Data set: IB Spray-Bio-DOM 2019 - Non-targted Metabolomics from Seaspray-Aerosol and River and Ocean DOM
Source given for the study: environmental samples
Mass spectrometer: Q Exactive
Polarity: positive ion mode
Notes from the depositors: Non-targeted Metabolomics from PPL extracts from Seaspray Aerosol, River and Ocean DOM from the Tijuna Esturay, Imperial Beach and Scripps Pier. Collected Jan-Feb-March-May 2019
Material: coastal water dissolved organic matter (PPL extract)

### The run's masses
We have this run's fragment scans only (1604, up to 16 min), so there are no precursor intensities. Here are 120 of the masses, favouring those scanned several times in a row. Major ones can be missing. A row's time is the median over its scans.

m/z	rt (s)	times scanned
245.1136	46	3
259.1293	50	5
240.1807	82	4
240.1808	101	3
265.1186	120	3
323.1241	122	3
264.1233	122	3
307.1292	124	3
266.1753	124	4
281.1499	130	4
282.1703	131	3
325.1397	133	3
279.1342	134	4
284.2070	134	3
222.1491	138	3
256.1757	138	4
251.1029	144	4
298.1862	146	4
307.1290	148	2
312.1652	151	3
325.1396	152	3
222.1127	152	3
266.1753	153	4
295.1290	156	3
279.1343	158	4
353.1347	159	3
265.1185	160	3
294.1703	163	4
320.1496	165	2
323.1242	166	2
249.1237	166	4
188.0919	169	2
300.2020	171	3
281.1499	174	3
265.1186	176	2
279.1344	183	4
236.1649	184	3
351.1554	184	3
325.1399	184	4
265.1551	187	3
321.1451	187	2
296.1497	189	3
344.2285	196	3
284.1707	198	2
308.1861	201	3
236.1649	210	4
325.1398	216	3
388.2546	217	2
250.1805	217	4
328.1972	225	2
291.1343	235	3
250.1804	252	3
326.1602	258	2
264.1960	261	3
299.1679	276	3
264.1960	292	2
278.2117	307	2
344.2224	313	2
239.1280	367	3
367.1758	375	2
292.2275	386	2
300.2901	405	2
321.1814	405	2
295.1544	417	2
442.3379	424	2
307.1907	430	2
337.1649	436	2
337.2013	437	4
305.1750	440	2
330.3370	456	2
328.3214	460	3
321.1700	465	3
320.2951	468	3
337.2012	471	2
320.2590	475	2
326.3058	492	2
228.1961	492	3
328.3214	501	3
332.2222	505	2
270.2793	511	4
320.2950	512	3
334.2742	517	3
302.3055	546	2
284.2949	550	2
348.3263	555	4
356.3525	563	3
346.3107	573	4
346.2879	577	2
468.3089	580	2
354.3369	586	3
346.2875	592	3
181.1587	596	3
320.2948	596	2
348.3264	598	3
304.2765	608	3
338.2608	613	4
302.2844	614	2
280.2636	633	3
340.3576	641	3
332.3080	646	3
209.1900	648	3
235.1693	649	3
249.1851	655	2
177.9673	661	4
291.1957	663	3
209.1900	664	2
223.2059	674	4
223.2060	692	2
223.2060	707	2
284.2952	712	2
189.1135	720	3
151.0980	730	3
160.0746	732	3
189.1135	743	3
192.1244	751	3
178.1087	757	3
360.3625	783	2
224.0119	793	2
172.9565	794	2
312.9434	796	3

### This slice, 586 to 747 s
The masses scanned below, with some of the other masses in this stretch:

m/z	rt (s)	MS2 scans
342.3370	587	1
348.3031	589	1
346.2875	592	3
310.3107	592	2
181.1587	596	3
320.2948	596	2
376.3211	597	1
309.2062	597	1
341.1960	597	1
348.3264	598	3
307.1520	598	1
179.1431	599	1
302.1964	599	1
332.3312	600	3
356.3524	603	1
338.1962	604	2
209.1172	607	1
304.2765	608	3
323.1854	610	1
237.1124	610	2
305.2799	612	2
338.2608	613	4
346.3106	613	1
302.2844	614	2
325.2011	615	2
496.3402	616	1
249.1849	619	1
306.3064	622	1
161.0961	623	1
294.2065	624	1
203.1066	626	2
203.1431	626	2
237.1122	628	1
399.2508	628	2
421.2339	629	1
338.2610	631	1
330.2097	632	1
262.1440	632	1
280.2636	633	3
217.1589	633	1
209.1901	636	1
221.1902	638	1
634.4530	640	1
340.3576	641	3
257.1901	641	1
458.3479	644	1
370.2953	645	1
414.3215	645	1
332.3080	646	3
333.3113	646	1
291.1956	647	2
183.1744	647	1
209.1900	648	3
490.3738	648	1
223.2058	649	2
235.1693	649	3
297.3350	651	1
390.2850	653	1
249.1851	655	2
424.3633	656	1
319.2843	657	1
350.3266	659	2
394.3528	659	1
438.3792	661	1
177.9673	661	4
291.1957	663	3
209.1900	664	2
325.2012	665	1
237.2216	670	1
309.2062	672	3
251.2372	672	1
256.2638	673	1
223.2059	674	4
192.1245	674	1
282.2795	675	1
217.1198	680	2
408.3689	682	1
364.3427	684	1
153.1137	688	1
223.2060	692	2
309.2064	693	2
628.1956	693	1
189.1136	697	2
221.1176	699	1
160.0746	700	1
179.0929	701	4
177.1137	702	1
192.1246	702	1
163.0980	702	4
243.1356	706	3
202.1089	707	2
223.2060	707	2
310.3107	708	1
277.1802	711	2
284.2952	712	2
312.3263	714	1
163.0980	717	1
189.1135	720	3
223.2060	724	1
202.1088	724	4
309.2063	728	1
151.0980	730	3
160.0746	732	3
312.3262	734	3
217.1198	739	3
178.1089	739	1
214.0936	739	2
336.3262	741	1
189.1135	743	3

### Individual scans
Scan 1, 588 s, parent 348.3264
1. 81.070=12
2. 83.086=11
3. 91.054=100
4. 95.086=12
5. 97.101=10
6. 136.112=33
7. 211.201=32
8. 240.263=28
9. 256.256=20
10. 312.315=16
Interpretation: The ion is C23H42NO+. Estimated probability 1.00.
Peak formulas, by exact mass:
- m/z 136.112 C9H14N+
- m/z 97.101 C7H13+
- m/z 95.086 C7H11+
- m/z 91.054 C7H7+
- m/z 83.086 C6H11+
- m/z 81.070 C6H9+
Possible structures for C23H42NO [M]+ (probability):
- CCCCCCCCCCCCCC(O)[N+](C)(C)Cc1ccccc1 (in silico): 0.10
- none of these: 0.90

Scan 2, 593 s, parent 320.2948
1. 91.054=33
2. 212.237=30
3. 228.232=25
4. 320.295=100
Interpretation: C21H38NO+; most likely C21H38NO as [M]+. No structure assigned. Estimated probability 0.90. Likely class: Benzene and substituted derivatives.
Peak formulas, by exact mass:
- m/z 320.295 precursor
- m/z 228.232 C14H30NO+
- m/z 212.237 C14H30N+
- m/z 91.054 C7H7+

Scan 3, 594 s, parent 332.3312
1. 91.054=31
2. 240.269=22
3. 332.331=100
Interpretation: [M]+ of C23H42N: Benzyl-dimethyl-tetradecylammonium, CCCCCCCCCCCCCC[N+](C)(C)Cc1ccccc1, or an isomer much like it. Estimated probability 0.97.
Peak formulas, by exact mass:
- m/z 332.331 precursor
- m/z 240.269 C16H34N+
- m/z 91.054 C7H7+

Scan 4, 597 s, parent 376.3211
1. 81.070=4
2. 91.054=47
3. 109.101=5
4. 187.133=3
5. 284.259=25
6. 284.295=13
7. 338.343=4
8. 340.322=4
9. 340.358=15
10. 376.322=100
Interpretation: C24H42NO2+; most likely C24H42NO2 as [M]+. No structure assigned. Estimated probability 0.95.
Peak formulas, by exact mass:
- m/z 376.322 precursor
- m/z 284.295 C18H38NO+
- m/z 284.259 C17H34NO2+
- m/z 109.101 C8H13+
- m/z 91.054 C7H7+
- m/z 81.070 C6H9+
Possible structures for C24H42NO2 [M]+ (probability):
- C[N+](C)(CCCCCCCCCCCCCCC(=O)O)Cc1ccccc1 (in silico): 0.17
- none of these: 0.83

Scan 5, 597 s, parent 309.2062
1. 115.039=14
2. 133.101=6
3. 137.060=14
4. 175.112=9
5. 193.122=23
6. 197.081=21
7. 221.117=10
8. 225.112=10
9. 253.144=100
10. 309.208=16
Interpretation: C18H29O4+; most likely C18H28O4 as [M+H]+. No structure assigned. Estimated probability 0.84.
Peak formulas, by exact mass:
- m/z 309.208 precursor
- m/z 253.144 C14H21O4+
- m/z 225.112 C12H17O4+
- m/z 221.117 C13H17O3+
- m/z 197.081 C10H13O4+
- m/z 193.122 C12H17O2+
- m/z 175.112 C12H15O+
- m/z 137.060 C8H9O2+
- m/z 133.101 C10H13+
- m/z 115.039 C5H7O3+

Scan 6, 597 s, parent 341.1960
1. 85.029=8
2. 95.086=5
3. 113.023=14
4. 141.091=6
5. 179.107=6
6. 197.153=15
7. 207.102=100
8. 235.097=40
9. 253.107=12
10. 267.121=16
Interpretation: C18H29O6+; most likely C18H28O6 as [M+H]+. No structure assigned. Estimated probability 0.88.
Peak formulas, by exact mass:
- m/z 253.107 C13H17O5+
- m/z 207.102 C12H15O3+
- m/z 197.153 C12H21O2+
- m/z 179.107 C11H15O2+
- m/z 141.091 C8H13O2+
- m/z 113.023 C5H5O3+
- m/z 95.086 C7H11+
- m/z 85.029 C4H5O2+

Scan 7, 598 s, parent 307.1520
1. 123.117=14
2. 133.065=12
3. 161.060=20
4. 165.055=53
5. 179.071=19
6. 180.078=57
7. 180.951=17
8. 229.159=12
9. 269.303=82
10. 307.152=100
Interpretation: C15H24NaO5+; most likely C15H24O5 as [M+Na]+. No structure assigned. This scan alone may not settle the call. Estimated probability 0.88.
Peak formulas, by exact mass:
- m/z 307.152 precursor
- m/z 180.078 C10H12O3+•
- m/z 179.071 C10H11O3+
- m/z 165.055 C9H9O3+
- m/z 161.060 C10H9O2+
- m/z 133.065 C9H9O+
- m/z 123.117 C9H15+

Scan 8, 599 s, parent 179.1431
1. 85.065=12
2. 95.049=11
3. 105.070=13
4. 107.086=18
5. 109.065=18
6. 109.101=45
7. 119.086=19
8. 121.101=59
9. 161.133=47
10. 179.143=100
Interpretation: The ion is C12H19O+. Estimated probability 1.00.
Peak formulas, by exact mass:
- m/z 179.143 precursor
- m/z 161.133 C12H17+
- m/z 121.101 C9H13+
- m/z 119.086 C9H11+
- m/z 109.101 C8H13+
- m/z 109.065 C7H9O+
- m/z 107.086 C8H11+
- m/z 105.070 C8H9+
- m/z 95.049 C6H7O+
- m/z 85.065 C5H9O+

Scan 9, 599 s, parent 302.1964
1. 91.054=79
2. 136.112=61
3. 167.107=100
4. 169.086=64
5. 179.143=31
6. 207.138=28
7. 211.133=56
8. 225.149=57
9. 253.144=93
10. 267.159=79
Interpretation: Appears at about the same time as scan 7, and the two masses fit one molecule, C15H24O5, as [M+Na]+ there and [M+NH4]+ here. So this ion is probably C15H28NO5+.
Peak formulas, by exact mass:
- m/z 267.159 C15H23O4+
- m/z 253.144 C14H21O4+
- m/z 225.149 C13H21O3+
- m/z 211.133 C12H19O3+
- m/z 207.138 C13H19O2+
- m/z 179.143 C12H19O+
- m/z 169.086 C9H13O3+
- m/z 167.107 C10H15O2+
- m/z 91.054 C7H7+

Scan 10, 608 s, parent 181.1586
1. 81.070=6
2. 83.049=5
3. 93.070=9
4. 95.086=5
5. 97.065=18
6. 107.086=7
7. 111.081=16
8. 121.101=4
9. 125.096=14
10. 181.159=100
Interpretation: The ion is C12H21O+. Estimated probability 1.00.
Peak formulas, by exact mass:
- m/z 181.159 precursor
- m/z 125.096 C8H13O+
- m/z 121.101 C9H13+
- m/z 111.081 C7H11O+
- m/z 107.086 C8H11+
- m/z 97.065 C6H9O+
- m/z 95.086 C7H11+
- m/z 93.070 C7H9+
- m/z 83.049 C5H7O+
- m/z 81.070 C6H9+

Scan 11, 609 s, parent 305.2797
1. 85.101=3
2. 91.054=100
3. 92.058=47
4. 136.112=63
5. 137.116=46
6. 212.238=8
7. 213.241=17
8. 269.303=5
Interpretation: Tentative composition C18H39ClN+. The selected precursor is its M+1 isotope peak.

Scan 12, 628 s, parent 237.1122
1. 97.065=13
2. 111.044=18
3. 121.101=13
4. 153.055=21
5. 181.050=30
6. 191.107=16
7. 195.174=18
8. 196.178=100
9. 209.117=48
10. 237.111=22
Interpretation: The ion is C13H17O4+. Estimated probability 0.99.
Peak formulas, by exact mass:
- m/z 237.111 precursor
- m/z 209.117 C12H17O3+
- m/z 191.107 C12H15O2+
- m/z 181.050 C9H9O4+
- m/z 153.055 C8H9O3+
- m/z 121.101 C9H13+
- m/z 111.044 C6H7O2+
- m/z 97.065 C6H9O+

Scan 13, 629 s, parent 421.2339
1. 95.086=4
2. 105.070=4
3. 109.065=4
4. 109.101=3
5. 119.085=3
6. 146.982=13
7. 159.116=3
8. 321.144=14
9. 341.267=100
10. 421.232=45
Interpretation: [M+Na]+ of C18H39O7P, probably Tri(butoxyethyl)phosphate, CCCCOCCOP(=O)(OCCOCCCC)OCCOCCCC. Estimated probability 0.83.
Peak formulas, by exact mass:
- m/z 421.232 precursor
- m/z 341.267 C18H38NaO4+
- m/z 321.144 C12H27NaO6P+
- m/z 146.982 C2H5NaO4P+
- m/z 105.070 C8H9+
Possible structures for C18H39O7P [M+Na]+ (probability):
- Tri(butoxyethyl)phosphate, CCCCOCCOP(=O)(OCCOCCCC)OCCOCCCC: 0.83
- none of these: 0.17

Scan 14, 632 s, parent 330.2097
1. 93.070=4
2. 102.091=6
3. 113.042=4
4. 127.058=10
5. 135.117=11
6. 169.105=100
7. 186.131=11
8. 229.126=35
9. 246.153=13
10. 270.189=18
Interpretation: C17H32NO3S+; most likely C17H31NO3S as [M+H]+. No structure assigned. Estimated probability 0.91.
Peak formulas, by exact mass:
- m/z 270.189 C15H28NOS+
- m/z 246.153 C12H24NO2S+
- m/z 229.126 C12H21O2S+
- m/z 186.131 C10H20NS+
- m/z 169.105 C10H17S+
- m/z 135.117 C10H15+
- m/z 127.058 C7H11S+
- m/z 102.091 C5H12NO+
- m/z 93.070 C7H9+

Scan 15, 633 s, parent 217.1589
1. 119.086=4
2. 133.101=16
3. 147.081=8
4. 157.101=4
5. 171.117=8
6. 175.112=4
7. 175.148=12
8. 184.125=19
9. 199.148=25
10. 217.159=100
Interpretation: The ion is C15H21O+. Estimated probability 1.00.
Peak formulas, by exact mass:
- m/z 217.159 precursor
- m/z 199.148 C15H19+
- m/z 184.125 C14H16+•
- m/z 175.148 C13H19+
- m/z 175.112 C12H15O+
- m/z 171.117 C13H15+
- m/z 157.101 C12H13+
- m/z 147.081 C10H11O+
- m/z 133.101 C10H13+
- m/z 119.086 C9H11+

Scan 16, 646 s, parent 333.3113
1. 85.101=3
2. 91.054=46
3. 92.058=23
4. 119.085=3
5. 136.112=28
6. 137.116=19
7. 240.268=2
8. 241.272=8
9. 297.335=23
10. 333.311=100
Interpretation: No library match. No confident formula. Losses from the precursor: HCl to 297.335. Small ions: 91.054 C7H7+, 85.101 C6H13+.

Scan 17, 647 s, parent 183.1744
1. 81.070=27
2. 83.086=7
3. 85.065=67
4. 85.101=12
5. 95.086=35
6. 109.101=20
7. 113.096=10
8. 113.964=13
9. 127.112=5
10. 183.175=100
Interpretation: C12H23O+; most likely C12H22O as [M+H]+. No structure assigned. Estimated probability 0.87.
Peak formulas, by exact mass:
- m/z 183.175 precursor
- m/z 127.112 C8H15O+
- m/z 113.096 C7H13O+
- m/z 109.101 C8H13+
- m/z 95.086 C7H11+
- m/z 85.101 C6H13+
- m/z 85.065 C5H9O+
- m/z 83.086 C6H11+
- m/z 81.070 C6H9+
Possible structures for C12H22O [M+H]+ (probability):
- 2-methylundec-2-en-4-one, CCCCCCCC(=O)C=C(C)C: 0.18
- 3-methylundec-2-en-4-one, CC=C(C)C(=O)CCCCCCC: 0.04
- none of these: 0.78

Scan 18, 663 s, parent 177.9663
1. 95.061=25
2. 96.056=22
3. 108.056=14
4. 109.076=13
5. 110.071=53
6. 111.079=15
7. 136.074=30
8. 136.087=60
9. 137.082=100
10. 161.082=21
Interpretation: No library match. No confident formula.

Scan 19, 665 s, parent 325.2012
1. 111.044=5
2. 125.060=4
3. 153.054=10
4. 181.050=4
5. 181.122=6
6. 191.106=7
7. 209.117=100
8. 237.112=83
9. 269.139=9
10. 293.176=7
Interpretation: C18H29O5+; most likely C18H28O5 as [M+H]+. No structure assigned. Estimated probability 0.83.
Peak formulas, by exact mass:
- m/z 293.176 C17H25O4+
- m/z 269.139 C14H21O5+
- m/z 237.112 C13H17O4+
- m/z 209.117 C12H17O3+
- m/z 191.106 C12H15O2+
- m/z 181.122 C11H17O2+
- m/z 181.050 C9H9O4+
- m/z 153.054 C8H9O3+
- m/z 125.060 C7H9O2+
- m/z 111.044 C6H7O2+

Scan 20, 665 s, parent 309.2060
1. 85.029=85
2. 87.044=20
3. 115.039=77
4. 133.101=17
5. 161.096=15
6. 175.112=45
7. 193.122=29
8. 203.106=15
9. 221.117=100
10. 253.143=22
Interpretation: C18H29O4+; most likely C18H28O4 as [M+H]+. No structure assigned. Estimated probability 0.82.
Peak formulas, by exact mass:
- m/z 253.143 C14H21O4+
- m/z 221.117 C13H17O3+
- m/z 193.122 C12H17O2+
- m/z 175.112 C12H15O+
- m/z 161.096 C11H13O+
- m/z 133.101 C10H13+
- m/z 115.039 C5H7O3+
- m/z 87.044 C4H7O2+
- m/z 85.029 C4H5O2+

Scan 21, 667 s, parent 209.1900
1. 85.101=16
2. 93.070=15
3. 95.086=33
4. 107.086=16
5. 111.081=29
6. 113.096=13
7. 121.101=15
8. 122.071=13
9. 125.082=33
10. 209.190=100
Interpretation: The ion is C14H25O+. Estimated probability 1.00.
Peak formulas, by exact mass:
- m/z 209.190 precursor
- m/z 121.101 C9H13+
- m/z 113.096 C7H13O+
- m/z 111.081 C7H11O+
- m/z 107.086 C8H11+
- m/z 95.086 C7H11+
- m/z 93.070 C7H9+
- m/z 85.101 C6H13+

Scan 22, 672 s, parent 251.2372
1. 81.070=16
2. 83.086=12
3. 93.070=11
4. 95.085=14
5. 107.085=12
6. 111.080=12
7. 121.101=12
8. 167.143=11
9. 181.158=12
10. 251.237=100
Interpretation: C17H31O+; most likely C17H30O as [M+H]+. No structure assigned. Estimated probability 0.83.
Peak formulas, by exact mass:
- m/z 251.237 precursor
- m/z 181.158 C12H21O+
- m/z 167.143 C11H19O+
- m/z 121.101 C9H13+
- m/z 111.080 C7H11O+
- m/z 107.085 C8H11+
- m/z 95.085 C7H11+
- m/z 93.070 C7H9+
- m/z 83.086 C6H11+
- m/z 81.070 C6H9+

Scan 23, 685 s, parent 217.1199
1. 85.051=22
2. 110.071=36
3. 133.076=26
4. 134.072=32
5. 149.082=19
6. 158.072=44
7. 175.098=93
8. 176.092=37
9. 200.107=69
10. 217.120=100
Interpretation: Tentative composition C10H13N6+. This scan alone may not settle the call. Estimated probability 0.76.
Peak formulas, by exact mass:
- m/z 217.120 precursor
- m/z 176.092 C8H10N5+
- m/z 175.098 C9H11N4+
- m/z 158.072 C9H8N3+
- m/z 149.082 C7H9N4+
- m/z 134.072 C7H8N3+
- m/z 133.076 C8H9N2+
- m/z 110.071 C5H8N3+

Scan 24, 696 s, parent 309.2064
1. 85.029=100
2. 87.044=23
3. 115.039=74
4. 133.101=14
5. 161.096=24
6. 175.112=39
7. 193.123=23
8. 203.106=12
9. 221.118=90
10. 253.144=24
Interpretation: C18H29O4+; most likely C18H28O4 as [M+H]+. No structure assigned. Estimated probability 0.83.
Peak formulas, by exact mass:
- m/z 253.144 C14H21O4+
- m/z 221.118 C13H17O3+
- m/z 193.123 C12H17O2+
- m/z 175.112 C12H15O+
- m/z 161.096 C11H13O+
- m/z 133.101 C10H13+
- m/z 115.039 C5H7O3+
- m/z 87.044 C4H7O2+
- m/z 85.029 C4H5O2+

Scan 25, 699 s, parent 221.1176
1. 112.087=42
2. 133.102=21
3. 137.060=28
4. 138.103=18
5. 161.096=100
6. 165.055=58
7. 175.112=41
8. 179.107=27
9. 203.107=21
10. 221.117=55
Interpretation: C13H17O3+; most likely C13H16O3 as [M+H]+. No structure assigned. Estimated probability 0.74.
Peak formulas, by exact mass:
- m/z 221.117 precursor
- m/z 203.107 C13H15O2+
- m/z 179.107 C11H15O2+
- m/z 175.112 C12H15O+
- m/z 165.055 C9H9O3+
- m/z 161.096 C11H13O+
- m/z 137.060 C8H9O2+
- m/z 133.102 C10H13+
Possible structures for C13H16O3 [M+H]+ (probability):
- CC(=O)C=CC12OC1(C)C=CC(=O)C2(C)C: 0.20
- 7-tert-butyl-1-oxaspiro[4.5]deca-6,9-diene-2,8-dione, CC(C)(C)C1=CC2(C=CC1=O)CCC(=O)O2: 0.05
- none of these: 0.75

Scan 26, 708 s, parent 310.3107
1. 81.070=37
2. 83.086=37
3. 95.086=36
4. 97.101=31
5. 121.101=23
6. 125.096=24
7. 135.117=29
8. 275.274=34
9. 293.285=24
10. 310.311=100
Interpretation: Tentatively the lipid FA 20:1 amide (C20H39NO, [M+H]+). Estimated probability 0.52.
Peak formulas, by exact mass:
- m/z 310.311 precursor
- m/z 293.285 C20H37O+
- m/z 275.274 C20H35+
- m/z 135.117 C10H15+
- m/z 125.096 C8H13O+
- m/z 121.101 C9H13+
- m/z 97.101 C7H13+
- m/z 95.086 C7H11+
- m/z 83.086 C6H11+
- m/z 81.070 C6H9+

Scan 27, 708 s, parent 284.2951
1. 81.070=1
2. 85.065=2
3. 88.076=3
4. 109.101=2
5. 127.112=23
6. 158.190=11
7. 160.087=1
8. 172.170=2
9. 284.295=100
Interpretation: The ion is C18H38NO+. Estimated probability 0.99.
Peak formulas, by exact mass:
- m/z 284.295 precursor
- m/z 172.170 C10H22NO+
- m/z 158.190 C10H24N+
- m/z 127.112 C8H15O+
- m/z 109.101 C8H13+
- m/z 88.076 C4H10NO+
- m/z 85.065 C5H9O+
- m/z 81.070 C6H9+

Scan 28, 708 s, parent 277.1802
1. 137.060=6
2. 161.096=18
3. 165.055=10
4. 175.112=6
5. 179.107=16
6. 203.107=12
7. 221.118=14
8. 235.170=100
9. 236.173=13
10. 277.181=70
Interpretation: The ion is C17H25O3+. Estimated probability 1.00.
Peak formulas, by exact mass:
- m/z 277.181 precursor
- m/z 235.170 C15H23O2+
- m/z 221.118 C13H17O3+
- m/z 203.107 C13H15O2+
- m/z 179.107 C11H15O2+
- m/z 175.112 C12H15O+
- m/z 165.055 C9H9O3+
- m/z 161.096 C11H13O+
- m/z 137.060 C8H9O2+
Possible structures for C17H24O3 [M+H]+ (probability):
- CC(=O)OC=C1C=C(C(C)(C)C)C(=O)C(C(C)(C)C)=C1: 0.18
- (3,6-ditert-butyl-2-formylphenyl) acetate, CC(=O)Oc1c(C(C)(C)C)ccc(C(C)(C)C)c1C=O: 0.03
- none of these: 0.79

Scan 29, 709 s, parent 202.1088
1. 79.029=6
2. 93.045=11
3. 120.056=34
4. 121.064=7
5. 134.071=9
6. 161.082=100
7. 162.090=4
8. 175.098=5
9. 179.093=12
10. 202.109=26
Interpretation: The ion is C10H12N5+. Estimated probability 0.99.
Peak formulas, by exact mass:
- m/z 202.109 precursor
- m/z 175.098 C9H11N4+
- m/z 161.082 C8H9N4+
- m/z 134.071 C7H8N3+
- m/z 120.056 C6H6N3+
- m/z 93.045 C5H5N2+
- m/z 79.029 C4H3N2+

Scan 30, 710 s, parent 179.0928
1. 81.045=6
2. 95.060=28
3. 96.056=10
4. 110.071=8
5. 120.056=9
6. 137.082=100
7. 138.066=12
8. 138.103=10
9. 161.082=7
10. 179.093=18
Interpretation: The ion is C8H11N4O+. Estimated probability 0.96.
Peak formulas, by exact mass:
- m/z 179.093 precursor
- m/z 161.082 C8H9N4+
- m/z 138.066 C6H8N3O+
- m/z 137.082 C6H9N4+
- m/z 120.056 C6H6N3+
- m/z 110.071 C5H8N3+
- m/z 96.056 C4H6N3+
- m/z 95.060 C5H7N2+
- m/z 81.045 C4H5N2+

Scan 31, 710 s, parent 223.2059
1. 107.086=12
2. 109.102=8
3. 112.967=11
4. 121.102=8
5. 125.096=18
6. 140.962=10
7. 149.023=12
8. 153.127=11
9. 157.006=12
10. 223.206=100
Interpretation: C15H27O+; most likely C15H26O as [M+H]+. No structure assigned. Estimated probability 0.98.
Peak formulas, by exact mass:
- m/z 223.206 precursor
- m/z 153.127 C10H17O+
- m/z 125.096 C8H13O+
- m/z 121.102 C9H13+
- m/z 109.102 C8H13+
- m/z 107.086 C8H11+

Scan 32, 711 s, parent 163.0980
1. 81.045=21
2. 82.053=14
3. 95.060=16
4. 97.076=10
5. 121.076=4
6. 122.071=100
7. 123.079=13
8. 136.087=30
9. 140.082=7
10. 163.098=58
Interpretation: The ion is C8H11N4+. Estimated probability 1.00.
Peak formulas, by exact mass:
- m/z 163.098 precursor
- m/z 136.087 C7H10N3+
- m/z 123.079 C6H9N3+•
- m/z 122.071 C6H8N3+
- m/z 97.076 C5H9N2+
- m/z 95.060 C5H7N2+
- m/z 81.045 C4H5N2+

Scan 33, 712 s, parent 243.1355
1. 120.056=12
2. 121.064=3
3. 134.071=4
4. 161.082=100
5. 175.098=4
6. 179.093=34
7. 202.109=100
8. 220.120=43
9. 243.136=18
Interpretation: The ion is C12H15N6+. Another ion of the same compound would help confirm this. Estimated probability 0.98.
Peak formulas, by exact mass:
- m/z 243.136 precursor
- m/z 202.109 C10H12N5+
- m/z 175.098 C9H11N4+
- m/z 161.082 C8H9N4+
- m/z 134.071 C7H8N3+
- m/z 120.056 C6H6N3+

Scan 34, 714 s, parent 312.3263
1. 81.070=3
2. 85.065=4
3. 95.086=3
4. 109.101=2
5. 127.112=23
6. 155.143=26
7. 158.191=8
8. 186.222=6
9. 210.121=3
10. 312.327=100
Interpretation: The ion is C20H42NO+. Estimated probability 0.99.
Peak formulas, by exact mass:
- m/z 312.327 precursor
- m/z 186.222 C12H28N+
- m/z 158.191 C10H24N+
- m/z 155.143 C10H19O+
- m/z 127.112 C8H15O+
- m/z 109.101 C8H13+
- m/z 95.086 C7H11+
- m/z 85.065 C5H9O+
- m/z 81.070 C6H9+

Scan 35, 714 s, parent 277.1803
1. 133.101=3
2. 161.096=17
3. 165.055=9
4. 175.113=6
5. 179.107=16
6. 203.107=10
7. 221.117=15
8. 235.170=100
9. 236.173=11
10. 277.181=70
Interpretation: The ion is C17H25O3+. Estimated probability 1.00.
Peak formulas, by exact mass:
- m/z 277.181 precursor
- m/z 235.170 C15H23O2+
- m/z 221.117 C13H17O3+
- m/z 203.107 C13H15O2+
- m/z 179.107 C11H15O2+
- m/z 165.055 C9H9O3+
- m/z 161.096 C11H13O+
Possible structures for C17H24O3 [M+H]+ (probability):
- CC(=O)OC=C1C=C(C(C)(C)C)C(=O)C(C(C)(C)C)=C1: 0.18
- (3,6-ditert-butyl-2-formylphenyl) acetate, CC(=O)Oc1c(C(C)(C)C)ccc(C(C)(C)C)c1C=O: 0.03
- none of these: 0.79

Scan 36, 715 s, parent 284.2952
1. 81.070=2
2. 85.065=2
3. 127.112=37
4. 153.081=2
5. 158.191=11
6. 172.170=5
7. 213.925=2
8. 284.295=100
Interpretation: The ion is C18H38NO+. Estimated probability 0.99.
Peak formulas, by exact mass:
- m/z 284.295 precursor
- m/z 172.170 C10H22NO+
- m/z 158.191 C10H24N+
- m/z 127.112 C8H15O+
- m/z 85.065 C5H9O+
- m/z 81.070 C6H9+

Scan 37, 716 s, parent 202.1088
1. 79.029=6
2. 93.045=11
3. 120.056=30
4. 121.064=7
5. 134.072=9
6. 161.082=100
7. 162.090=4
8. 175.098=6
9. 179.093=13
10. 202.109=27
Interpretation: The ion is C10H12N5+. Estimated probability 0.99.
Peak formulas, by exact mass:
- m/z 202.109 precursor
- m/z 175.098 C9H11N4+
- m/z 161.082 C8H9N4+
- m/z 134.072 C7H8N3+
- m/z 120.056 C6H6N3+
- m/z 93.045 C5H5N2+
- m/z 79.029 C4H3N2+

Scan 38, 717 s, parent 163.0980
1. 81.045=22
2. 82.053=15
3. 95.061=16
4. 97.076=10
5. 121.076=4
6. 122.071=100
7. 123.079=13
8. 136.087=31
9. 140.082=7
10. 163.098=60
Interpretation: The ion is C8H11N4+. Estimated probability 1.00.
Peak formulas, by exact mass:
- m/z 163.098 precursor
- m/z 136.087 C7H10N3+
- m/z 123.079 C6H9N3+•
- m/z 122.071 C6H8N3+
- m/z 97.076 C5H9N2+
- m/z 95.061 C5H7N2+
- m/z 81.045 C4H5N2+

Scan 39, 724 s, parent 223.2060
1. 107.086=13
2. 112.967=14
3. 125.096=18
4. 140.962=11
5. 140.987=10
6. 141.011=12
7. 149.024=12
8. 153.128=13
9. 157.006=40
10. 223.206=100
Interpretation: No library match. No confident formula. Small ions: 153.128 C10H17O+, 125.096 C8H13O+, 107.086 C8H11+.

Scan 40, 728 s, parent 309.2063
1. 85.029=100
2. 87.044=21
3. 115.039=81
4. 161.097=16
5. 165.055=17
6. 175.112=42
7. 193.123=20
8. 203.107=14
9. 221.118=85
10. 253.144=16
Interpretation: C18H29O4+; most likely C18H28O4 as [M+H]+. No structure assigned. Estimated probability 0.83.
Peak formulas, by exact mass:
- m/z 253.144 C14H21O4+
- m/z 221.118 C13H17O3+
- m/z 193.123 C12H17O2+
- m/z 175.112 C12H15O+
- m/z 165.055 C9H9O3+
- m/z 161.097 C11H13O+
- m/z 115.039 C5H7O3+
- m/z 87.044 C4H7O2+
- m/z 85.029 C4H5O2+

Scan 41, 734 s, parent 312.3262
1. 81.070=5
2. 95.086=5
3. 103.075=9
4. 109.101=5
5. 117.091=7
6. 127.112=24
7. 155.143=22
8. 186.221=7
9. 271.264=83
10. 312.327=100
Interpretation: The ion is C20H42NO+. This scan alone may not settle the call.

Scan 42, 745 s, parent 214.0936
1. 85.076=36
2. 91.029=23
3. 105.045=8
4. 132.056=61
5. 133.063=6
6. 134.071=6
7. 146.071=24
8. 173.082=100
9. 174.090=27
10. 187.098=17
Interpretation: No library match. No confident formula. Small ions: 146.071 C8H8N3+, 134.071 C7H8N3+, 132.056 C7H6N3+, 105.045 C6H5N2+, 91.029 C5H3N2+, 85.076 C4H9N2+.

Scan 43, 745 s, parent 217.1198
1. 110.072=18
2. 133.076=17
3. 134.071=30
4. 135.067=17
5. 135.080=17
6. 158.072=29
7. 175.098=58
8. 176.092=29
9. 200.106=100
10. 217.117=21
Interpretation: C10H13N6+; most likely C10H12N6 as [M+H]+. No structure assigned. This scan alone may not settle the call. Estimated probability 0.72.
Peak formulas, by exact mass:
- m/z 175.098 C9H11N4+
- m/z 158.072 C9H8N3+
- m/z 135.080 C7H9N3+•
- m/z 135.067 C6H7N4+
- m/z 134.071 C7H8N3+
- m/z 133.076 C8H9N2+
- m/z 110.072 C5H8N3+

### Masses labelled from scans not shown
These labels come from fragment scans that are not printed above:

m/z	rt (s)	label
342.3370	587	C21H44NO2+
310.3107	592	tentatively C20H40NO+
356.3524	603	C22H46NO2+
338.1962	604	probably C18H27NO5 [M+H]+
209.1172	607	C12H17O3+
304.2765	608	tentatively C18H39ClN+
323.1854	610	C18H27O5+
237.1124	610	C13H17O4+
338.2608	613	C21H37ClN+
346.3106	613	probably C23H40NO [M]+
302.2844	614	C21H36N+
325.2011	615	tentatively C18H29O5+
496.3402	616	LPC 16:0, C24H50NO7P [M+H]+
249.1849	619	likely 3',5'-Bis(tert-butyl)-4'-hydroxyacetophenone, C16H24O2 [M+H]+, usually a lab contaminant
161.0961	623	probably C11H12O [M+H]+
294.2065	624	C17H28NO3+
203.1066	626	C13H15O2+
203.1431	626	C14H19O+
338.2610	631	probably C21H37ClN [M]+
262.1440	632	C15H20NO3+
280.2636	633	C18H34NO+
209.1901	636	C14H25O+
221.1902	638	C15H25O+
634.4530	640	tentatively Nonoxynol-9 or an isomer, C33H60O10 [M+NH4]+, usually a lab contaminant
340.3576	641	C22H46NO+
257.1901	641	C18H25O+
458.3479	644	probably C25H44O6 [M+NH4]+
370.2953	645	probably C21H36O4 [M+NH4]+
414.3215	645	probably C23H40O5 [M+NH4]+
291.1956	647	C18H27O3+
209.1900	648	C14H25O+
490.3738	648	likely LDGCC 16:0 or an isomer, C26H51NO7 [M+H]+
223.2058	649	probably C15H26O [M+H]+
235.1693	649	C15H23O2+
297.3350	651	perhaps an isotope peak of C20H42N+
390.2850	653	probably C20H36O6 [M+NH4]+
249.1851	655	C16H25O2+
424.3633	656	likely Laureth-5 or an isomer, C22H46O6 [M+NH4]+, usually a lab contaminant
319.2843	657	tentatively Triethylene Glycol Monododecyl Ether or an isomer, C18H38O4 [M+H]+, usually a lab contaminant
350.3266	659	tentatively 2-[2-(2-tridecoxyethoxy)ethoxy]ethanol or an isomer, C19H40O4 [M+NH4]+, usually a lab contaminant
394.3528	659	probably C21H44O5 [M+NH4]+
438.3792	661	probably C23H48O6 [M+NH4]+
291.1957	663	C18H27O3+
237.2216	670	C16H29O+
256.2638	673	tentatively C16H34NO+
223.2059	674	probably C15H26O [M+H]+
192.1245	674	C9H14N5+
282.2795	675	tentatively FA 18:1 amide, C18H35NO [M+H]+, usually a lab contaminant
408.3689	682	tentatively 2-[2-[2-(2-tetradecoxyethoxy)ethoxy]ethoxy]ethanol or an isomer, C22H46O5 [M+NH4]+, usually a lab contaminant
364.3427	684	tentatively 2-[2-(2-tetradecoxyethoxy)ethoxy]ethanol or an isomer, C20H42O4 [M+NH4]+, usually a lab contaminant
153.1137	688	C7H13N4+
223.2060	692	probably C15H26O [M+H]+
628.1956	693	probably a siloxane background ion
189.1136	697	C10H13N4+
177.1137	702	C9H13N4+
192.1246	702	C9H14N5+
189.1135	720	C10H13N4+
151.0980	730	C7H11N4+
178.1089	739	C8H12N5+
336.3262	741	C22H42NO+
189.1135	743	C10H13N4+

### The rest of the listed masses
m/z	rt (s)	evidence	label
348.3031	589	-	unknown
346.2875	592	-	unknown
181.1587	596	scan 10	C12H21O+
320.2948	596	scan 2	probably C21H38NO [M]+
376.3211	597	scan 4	probably C24H42NO2 [M]+
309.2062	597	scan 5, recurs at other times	probably C18H28O4 [M+H]+ (perhaps background, or a peak's tail)
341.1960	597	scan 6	probably C18H28O6 [M+H]+
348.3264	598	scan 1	C23H42NO+
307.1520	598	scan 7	probably C15H24O5 [M+Na]+
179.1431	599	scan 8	C12H19O+
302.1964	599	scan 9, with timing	probably [M+NH4]+ of the molecule that gives 307.1520 (C15H24O5)
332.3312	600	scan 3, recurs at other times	Benzyl-dimethyl-tetradecylammonium or an isomer, C23H42N [M]+, usually a lab contaminant (perhaps background, or a peak's tail)
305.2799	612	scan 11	perhaps an isotope peak of C18H39ClN+
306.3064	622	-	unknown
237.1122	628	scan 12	C13H17O4+
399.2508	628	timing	probably [M+H]+ of the molecule that gives 421.2339 (likely Tri(butoxyethyl)phosphate), usually a lab contaminant
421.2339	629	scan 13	likely Tri(butoxyethyl)phosphate, C18H39O7P [M+Na]+, usually a lab contaminant
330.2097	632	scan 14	probably C17H31NO3S [M+H]+
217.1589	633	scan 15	C15H21O+
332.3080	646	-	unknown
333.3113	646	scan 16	unknown
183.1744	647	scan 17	probably C12H22O [M+H]+
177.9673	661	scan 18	unknown
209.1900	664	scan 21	C14H25O+
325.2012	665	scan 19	probably C18H28O5 [M+H]+
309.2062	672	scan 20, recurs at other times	probably C18H28O4 [M+H]+ (perhaps background, or a peak's tail)
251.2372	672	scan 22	probably C17H30O [M+H]+
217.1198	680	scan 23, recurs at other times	tentatively C10H13N6+ (perhaps background, or a peak's tail)
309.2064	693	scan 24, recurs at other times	probably C18H28O4 [M+H]+ (perhaps background, or a peak's tail)
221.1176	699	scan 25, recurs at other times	probably C13H16O3 [M+H]+ (perhaps background, or a peak's tail)
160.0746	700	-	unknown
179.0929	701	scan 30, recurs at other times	C8H11N4O+ (perhaps background, or a peak's tail)
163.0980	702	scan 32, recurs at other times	C8H11N4+ (perhaps background, or a peak's tail)
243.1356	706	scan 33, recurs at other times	probably C12H15N6+ (perhaps background, or a peak's tail)
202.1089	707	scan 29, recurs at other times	C10H12N5+ (perhaps background, or a peak's tail)
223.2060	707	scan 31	probably C15H26O [M+H]+
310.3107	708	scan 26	tentatively FA 20:1 amide, C20H39NO [M+H]+
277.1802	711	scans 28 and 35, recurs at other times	C17H25O3+ (perhaps background, or a peak's tail)
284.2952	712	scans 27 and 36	C18H38NO+
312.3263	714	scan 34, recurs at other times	C20H42NO+ (perhaps background, or a peak's tail)
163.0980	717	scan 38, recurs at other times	C8H11N4+ (perhaps background, or a peak's tail)
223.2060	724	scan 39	unknown
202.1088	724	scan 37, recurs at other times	C10H12N5+ (perhaps background, or a peak's tail)
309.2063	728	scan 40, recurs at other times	probably C18H28O4 [M+H]+ (perhaps background, or a peak's tail)
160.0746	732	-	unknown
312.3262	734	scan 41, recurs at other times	probably C20H42NO+ (perhaps background, or a peak's tail)
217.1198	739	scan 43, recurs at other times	probably C10H12N6 [M+H]+ (perhaps background, or a peak's tail)
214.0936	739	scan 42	unknown

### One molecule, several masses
- At 598 s, 2 masses probably come from one molecule, C15H24O5: 307.1520 [M+Na]+ and 302.1964 [M+NH4]+.
- At 629 s, 2 masses probably come from one molecule, likely Tri(butoxyethyl)phosphate (C18H39O7P), usually a lab contaminant: 421.2339 [M+Na]+ and 399.2508 [M+H]+.